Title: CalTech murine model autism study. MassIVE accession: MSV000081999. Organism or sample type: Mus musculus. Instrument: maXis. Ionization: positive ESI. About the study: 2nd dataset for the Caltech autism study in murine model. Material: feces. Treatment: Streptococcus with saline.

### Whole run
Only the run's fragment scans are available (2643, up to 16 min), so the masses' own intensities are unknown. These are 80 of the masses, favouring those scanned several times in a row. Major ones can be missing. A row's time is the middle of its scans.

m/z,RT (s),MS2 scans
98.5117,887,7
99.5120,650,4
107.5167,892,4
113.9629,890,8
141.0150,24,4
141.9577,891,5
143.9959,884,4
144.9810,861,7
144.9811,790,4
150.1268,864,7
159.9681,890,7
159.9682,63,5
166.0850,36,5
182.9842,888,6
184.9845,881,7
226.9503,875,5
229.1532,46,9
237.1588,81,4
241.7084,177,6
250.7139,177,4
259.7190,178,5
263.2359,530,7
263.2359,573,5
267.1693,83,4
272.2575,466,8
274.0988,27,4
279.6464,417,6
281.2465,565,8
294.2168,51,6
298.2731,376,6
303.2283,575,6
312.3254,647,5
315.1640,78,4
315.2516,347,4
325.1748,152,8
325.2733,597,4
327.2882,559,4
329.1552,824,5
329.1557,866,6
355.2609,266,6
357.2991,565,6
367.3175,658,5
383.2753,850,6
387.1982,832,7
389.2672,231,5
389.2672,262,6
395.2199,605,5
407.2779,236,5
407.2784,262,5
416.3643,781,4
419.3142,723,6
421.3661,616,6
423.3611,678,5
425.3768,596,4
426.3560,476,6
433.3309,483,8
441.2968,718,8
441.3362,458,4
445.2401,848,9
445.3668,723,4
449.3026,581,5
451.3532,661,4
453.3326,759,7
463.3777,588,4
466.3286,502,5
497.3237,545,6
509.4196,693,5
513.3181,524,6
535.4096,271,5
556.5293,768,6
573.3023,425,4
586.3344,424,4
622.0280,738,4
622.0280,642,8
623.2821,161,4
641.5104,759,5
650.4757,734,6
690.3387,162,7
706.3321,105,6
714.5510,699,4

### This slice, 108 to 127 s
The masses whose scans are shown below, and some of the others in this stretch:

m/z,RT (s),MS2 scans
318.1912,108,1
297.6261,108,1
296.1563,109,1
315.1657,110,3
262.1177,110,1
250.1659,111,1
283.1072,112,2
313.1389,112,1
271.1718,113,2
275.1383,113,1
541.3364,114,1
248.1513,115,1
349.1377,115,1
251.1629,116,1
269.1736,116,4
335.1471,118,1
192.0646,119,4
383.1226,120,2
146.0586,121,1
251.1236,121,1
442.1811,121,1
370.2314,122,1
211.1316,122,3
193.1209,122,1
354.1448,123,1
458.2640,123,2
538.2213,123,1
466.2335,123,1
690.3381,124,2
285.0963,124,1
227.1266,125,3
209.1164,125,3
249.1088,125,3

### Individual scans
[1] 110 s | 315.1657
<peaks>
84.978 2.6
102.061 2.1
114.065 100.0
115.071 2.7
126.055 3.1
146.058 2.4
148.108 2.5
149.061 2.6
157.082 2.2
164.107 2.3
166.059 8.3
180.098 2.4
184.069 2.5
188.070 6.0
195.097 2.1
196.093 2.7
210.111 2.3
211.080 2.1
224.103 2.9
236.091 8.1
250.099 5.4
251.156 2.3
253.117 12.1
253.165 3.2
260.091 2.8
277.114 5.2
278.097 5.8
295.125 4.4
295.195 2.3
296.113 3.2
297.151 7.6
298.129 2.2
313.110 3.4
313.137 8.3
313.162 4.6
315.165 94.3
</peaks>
Ranked ion formulas (unconfirmed): C13H23N4O5+, score 0.67. If right, neutral C13H22N4O5, [M+H]+. Assuming C13H23N4O5+: assigned ions: 253.117 C12H17N2O4+, 236.091 C12H14NO4+, 188.070 C11H10NO2+, 166.059 C7H8N3O2+, 114.065 C4H8N3O+.

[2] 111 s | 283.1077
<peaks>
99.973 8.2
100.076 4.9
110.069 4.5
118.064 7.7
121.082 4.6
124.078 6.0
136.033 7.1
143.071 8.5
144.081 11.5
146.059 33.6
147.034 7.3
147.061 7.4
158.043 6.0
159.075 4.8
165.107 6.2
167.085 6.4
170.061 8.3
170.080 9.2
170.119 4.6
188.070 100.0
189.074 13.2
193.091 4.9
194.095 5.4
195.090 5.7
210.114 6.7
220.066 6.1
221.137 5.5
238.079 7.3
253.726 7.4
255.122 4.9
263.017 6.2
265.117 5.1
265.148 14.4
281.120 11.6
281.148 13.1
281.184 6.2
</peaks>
C16H15N2O3+; most likely C16H14N2O3 as [M+H]+. No structure assigned. Estimated probability 0.81.
Assigned peaks:
118.064 C8H8N+ (loss of C8H7NO3)
144.081 C10H10N+ (loss of C6H5NO3)
146.059 C9H8NO+ (loss of C7H7NO2)
167.085 C13H11+ (loss of C3H4N2O3)
188.070 C11H10NO2+ (loss of C5H5NO)
194.095 C14H12N+ (loss of C2H3NO3)
195.090 C13H11N2+ (loss of C3H4O3)

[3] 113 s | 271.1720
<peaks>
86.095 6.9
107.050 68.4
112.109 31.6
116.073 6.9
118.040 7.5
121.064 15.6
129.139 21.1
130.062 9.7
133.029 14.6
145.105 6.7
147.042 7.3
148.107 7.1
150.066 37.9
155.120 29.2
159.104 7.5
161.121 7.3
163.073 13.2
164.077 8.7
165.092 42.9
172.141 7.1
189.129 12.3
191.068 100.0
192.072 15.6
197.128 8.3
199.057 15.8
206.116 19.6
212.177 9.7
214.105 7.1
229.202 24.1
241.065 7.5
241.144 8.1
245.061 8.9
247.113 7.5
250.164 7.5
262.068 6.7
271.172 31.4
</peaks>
Low-mass fragments fit 148.107 C5H14N3O2+.

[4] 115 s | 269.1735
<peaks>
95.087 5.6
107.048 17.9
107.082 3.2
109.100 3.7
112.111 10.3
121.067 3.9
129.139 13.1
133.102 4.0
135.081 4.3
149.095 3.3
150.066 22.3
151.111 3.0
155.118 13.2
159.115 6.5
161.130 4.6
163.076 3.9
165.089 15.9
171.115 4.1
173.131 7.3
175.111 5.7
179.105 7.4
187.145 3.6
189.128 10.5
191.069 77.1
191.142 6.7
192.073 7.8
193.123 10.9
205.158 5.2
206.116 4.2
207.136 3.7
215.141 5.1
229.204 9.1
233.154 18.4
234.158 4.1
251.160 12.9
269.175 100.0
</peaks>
C15H25O4+; most likely C15H24O4 as [M+H]+. No structure assigned.

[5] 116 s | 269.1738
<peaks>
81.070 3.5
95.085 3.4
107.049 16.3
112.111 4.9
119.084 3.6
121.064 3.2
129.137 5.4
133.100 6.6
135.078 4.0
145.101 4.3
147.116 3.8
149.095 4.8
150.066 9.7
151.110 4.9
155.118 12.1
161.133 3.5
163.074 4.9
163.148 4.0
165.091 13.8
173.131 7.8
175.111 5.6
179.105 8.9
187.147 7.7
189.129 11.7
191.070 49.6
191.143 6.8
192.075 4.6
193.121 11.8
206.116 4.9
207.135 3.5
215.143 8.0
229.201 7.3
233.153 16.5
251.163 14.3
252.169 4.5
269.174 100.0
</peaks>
C15H25O4+; most likely C15H24O4 as [M+H]+. No structure assigned. Estimated probability 0.91.
Assigned peaks:
81.070 C6H9+ (loss of C9H16O4)
95.085 C7H11+ (loss of C8H14O4)
107.049 C7H7O+ (loss of C8H18O3)
119.084 C9H11+ (loss of C6H14O4)
121.064 C8H9O+ (loss of C7H16O3)
133.100 C10H13+ (loss of C5H12O4)
145.101 C11H13+
147.116 C11H15+ (loss of C4H10O4)
149.095 C10H13O+ (loss of C5H12O3)
150.066 C9H10O2+•
151.110 C10H15O+ (loss of C5H10O3)
161.133 C12H17+ (loss of C3H8O4)
163.148 C12H19+ (loss of C3H6O4)
165.091 C10H13O2+ (loss of C5H12O2)
173.131 C13H17+
175.111 C12H15O+
179.105 C11H15O2+ (loss of C4H10O2)
187.147 C14H19+
191.143 C13H19O+ (loss of C2H6O3)
193.121 C12H17O2+ (loss of C3H8O2)
215.143 C15H19O+ (loss of 3 H2O)
233.153 C15H21O2+ (loss of 2 H2O)
251.163 C15H23O3+ (loss of H2O)
269.174 precursor

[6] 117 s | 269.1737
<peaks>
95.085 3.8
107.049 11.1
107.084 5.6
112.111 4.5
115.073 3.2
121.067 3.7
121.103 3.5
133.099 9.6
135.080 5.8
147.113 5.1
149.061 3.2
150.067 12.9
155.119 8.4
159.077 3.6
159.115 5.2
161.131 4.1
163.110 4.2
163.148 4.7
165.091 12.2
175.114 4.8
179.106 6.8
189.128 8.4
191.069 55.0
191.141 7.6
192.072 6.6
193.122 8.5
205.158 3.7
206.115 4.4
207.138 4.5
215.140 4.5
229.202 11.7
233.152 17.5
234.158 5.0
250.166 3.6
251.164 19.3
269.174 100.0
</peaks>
C15H25O4+; most likely C15H24O4 as [M+H]+. No structure assigned.

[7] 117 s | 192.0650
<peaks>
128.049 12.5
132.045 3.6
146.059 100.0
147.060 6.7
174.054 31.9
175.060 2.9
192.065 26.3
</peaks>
Composition C10H10NO3+; not identified further. Estimated probability 1.00. Class: Indoles and derivatives.
Assigned peaks:
128.049 C9H6N+ (loss of CH2O2 + H2O)
146.059 C9H8NO+ (loss of CH2O2)
174.054 C10H8NO2+ (loss of H2O)
192.065 precursor

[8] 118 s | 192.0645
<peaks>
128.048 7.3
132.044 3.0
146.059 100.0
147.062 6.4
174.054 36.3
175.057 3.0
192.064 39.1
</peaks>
Composition C10H10NO3+; not identified further. Estimated probability 1.00. Class: Indoles and derivatives.
Assigned peaks:
128.048 C9H6N+ (loss of CH2O2 + H2O)
146.059 C9H8NO+ (loss of CH2O2)
174.054 C10H8NO2+ (loss of H2O)
192.064 precursor

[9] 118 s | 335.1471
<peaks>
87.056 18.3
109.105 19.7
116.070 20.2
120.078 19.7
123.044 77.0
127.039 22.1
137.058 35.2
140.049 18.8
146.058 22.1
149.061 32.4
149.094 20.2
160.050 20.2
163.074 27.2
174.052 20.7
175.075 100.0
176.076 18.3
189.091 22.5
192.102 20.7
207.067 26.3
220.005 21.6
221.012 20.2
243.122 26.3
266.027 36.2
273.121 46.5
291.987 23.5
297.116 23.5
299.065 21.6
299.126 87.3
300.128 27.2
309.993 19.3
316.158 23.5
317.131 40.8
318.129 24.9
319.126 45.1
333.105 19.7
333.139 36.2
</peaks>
Best ion formula, uncertain: C18H23O6+. Some main peaks are unassigned, so the spectrum may be mixed.

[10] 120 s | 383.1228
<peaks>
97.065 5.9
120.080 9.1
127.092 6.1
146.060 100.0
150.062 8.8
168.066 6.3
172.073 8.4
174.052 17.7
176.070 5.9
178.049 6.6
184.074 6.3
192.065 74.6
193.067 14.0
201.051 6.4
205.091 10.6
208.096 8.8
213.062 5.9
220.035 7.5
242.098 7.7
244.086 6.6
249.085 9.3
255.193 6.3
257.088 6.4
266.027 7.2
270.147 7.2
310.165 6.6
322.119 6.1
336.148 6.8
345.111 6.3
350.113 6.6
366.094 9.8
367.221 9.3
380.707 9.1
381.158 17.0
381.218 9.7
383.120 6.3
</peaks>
Best ion formula, uncertain: C20H19N2O6+. Estimated probability 0.63.
Assigned peaks:
97.065 C6H9O+
120.080 C8H10N+
146.060 C9H8NO+
176.070 C10H10NO2+
178.049 C9H8NO3+
192.065 C10H10NO3+ (loss of C10H9NO3)
208.096 C11H14NO3+ (loss of C9H5NO3)
249.085 C12H13N2O4+ (loss of C8H6O2)
366.094 C20H16NO6+ (loss of NH3)
383.120 precursor

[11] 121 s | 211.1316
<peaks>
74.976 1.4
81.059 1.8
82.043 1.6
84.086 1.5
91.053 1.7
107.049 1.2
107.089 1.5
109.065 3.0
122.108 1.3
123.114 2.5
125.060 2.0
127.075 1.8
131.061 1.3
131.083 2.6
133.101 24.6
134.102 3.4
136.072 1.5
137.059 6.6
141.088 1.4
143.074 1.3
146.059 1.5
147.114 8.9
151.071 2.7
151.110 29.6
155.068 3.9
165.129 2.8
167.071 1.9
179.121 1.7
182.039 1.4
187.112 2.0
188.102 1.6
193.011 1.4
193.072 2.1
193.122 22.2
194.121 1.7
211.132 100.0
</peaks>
Composition C12H19O3+; not identified further. A better scan would help confirm this. Estimated probability 0.98.
Assigned peaks:
91.053 C7H7+ (loss of C5H12O3)
107.049 C7H7O+ (loss of C5H12O2)
109.065 C7H9O+ (loss of C5H10O2)
127.075 C7H11O2+ (loss of C5H8O)
133.101 C10H13+ (loss of C2H6O3)
137.059 C8H9O2+ (loss of C4H10O)
193.122 C12H17O2+ (loss of H2O)
211.132 precursor

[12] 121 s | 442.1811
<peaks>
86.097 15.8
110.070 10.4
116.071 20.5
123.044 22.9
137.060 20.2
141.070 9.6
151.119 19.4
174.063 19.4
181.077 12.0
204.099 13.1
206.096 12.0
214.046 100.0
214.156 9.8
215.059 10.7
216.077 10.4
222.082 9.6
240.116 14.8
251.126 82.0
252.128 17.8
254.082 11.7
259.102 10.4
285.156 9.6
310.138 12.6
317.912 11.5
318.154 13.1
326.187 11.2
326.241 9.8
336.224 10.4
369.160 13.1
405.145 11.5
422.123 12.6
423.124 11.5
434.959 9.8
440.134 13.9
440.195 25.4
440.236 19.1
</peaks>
Losses from the precursor: C5H8O4 to 310.138. Low-mass fragments fit 141.070 C11H9+, 123.044 C7H7O2+, 110.070 C5H8N3+, 86.097 C5H12N+.

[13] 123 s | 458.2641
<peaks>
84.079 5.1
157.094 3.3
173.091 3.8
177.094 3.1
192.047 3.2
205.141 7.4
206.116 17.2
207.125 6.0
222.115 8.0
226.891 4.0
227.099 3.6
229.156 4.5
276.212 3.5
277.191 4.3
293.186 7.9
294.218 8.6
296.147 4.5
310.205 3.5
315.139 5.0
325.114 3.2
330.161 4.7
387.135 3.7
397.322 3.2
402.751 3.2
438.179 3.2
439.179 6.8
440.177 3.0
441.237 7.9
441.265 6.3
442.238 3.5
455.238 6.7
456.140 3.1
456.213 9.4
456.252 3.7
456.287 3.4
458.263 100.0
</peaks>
Best ion formula, uncertain: C25H36N3O5+.

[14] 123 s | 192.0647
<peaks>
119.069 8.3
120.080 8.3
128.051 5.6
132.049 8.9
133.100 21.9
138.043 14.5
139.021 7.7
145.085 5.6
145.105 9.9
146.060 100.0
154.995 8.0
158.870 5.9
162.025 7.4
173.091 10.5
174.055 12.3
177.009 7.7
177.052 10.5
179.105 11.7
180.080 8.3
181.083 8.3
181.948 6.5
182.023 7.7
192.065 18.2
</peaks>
C10H10NO3+; most likely C10H9NO3 as [M+H]+. No structure assigned. Estimated probability 0.92.
Assigned peaks:
120.080 C8H10N+ (loss of C2O3)
146.060 C9H8NO+ (loss of CH2O2)
174.055 C10H8NO2+ (loss of H2O)
192.065 precursor
Chance of each structure for C10H9NO3 [M+H]+:
0.34 (2-oxo-2,3-dihydro-1H-indol-3-yl)acetic acid, O=C(O)CC1C(O)=Nc2ccccc21
0.66 not listed

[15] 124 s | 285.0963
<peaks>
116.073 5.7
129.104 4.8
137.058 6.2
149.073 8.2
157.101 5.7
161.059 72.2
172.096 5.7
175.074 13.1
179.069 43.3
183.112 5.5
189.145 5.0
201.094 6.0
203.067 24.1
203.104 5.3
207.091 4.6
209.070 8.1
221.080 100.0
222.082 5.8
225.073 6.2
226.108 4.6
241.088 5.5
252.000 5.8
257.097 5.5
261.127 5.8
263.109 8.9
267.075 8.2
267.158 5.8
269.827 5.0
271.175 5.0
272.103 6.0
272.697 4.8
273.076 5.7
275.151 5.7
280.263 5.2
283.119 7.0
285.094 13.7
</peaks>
C13H17O7+; most likely C13H16O7 as [M+H]+. No structure assigned. Estimated probability 0.81.
Assigned peaks:
161.059 C10H9O2+ (loss of C3H8O5)
175.074 C11H11O2+ (loss of C2H6O5)
179.069 C10H11O3+ (loss of C3H6O4)
221.080 C12H13O4+ (loss of CH2O2 + H2O)
285.094 precursor

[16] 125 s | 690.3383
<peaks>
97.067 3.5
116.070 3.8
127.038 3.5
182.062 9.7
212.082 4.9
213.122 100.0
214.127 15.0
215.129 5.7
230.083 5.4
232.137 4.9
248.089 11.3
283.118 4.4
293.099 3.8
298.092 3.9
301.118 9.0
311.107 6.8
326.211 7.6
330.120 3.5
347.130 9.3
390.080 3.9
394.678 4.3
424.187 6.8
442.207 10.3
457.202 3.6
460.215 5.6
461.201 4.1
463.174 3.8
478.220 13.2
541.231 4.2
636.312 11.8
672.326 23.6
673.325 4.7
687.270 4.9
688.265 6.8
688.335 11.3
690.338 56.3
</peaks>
Ion C37H43F3N7O3+; neutral C37H42F3N7O3, RDBE 19; structure open.
Assigned peaks:
182.062 C6H10F2NO3+
213.122 C10H17N2O3+
232.137 C6H17F3N5O+
636.312 C35H41F3N5O3+ (loss of C2H2N2)
672.326 C37H41F3N7O2+ (loss of H2O)

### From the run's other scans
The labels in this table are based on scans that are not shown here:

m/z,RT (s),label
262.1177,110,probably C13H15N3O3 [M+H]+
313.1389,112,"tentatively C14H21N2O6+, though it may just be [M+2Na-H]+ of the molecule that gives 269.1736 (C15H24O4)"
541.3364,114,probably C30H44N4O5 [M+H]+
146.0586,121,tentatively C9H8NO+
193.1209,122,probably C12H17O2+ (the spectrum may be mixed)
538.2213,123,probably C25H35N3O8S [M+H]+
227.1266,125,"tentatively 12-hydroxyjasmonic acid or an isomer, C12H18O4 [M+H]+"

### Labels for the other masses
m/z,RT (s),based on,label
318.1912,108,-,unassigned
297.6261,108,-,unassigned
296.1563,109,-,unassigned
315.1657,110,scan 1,unassigned
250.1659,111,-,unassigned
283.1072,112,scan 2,probably C16H14N2O3 [M+H]+
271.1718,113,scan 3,unassigned
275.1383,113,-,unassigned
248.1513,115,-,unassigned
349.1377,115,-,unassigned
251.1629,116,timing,probably [M+H-H2O]+ of the molecule that gives 269.1736 (C15H24O4)
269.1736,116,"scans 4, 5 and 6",probably C15H24O4 [M+H]+
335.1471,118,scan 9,tentatively C18H23O6+ (the spectrum may be mixed)
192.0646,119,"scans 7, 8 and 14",probably C10H9NO3 [M+H]+
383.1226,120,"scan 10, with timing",probably [2M+H]+ of the molecule that gives 192.0646 (C10H9NO3)
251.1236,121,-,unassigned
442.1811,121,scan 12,unassigned
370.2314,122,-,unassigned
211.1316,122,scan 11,probably C12H19O3+
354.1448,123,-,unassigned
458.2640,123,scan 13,tentatively C25H36N3O5+
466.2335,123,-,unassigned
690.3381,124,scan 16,C37H43F3N7O3+
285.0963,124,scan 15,probably C13H16O7 [M+H]+
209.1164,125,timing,probably [M+H-H2O]+ of the molecule that gives 227.1266 (tentatively 12-hydroxyjasmonic acid or an isomer)
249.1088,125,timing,probably [M+Na]+ of the molecule that gives 227.1266 (tentatively 12-hydroxyjasmonic acid or an isomer)

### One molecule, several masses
- At 116 s, 2 masses probably come from one molecule, C15H24O4: 269.1736 [M+H]+ and 251.1629 [M+H-H2O]+.
- At 119 s, 2 masses probably come from one molecule, C10H9NO3: 192.0646 [M+H]+ and 383.1226 [2M+H]+.
- At 125 s, 3 masses probably come from one molecule, tentatively 12-hydroxyjasmonic acid or an isomer (C12H18O4): 227.1266 [M+H]+, 249.1088 [M+Na]+ and 209.1164 [M+H-H2O]+.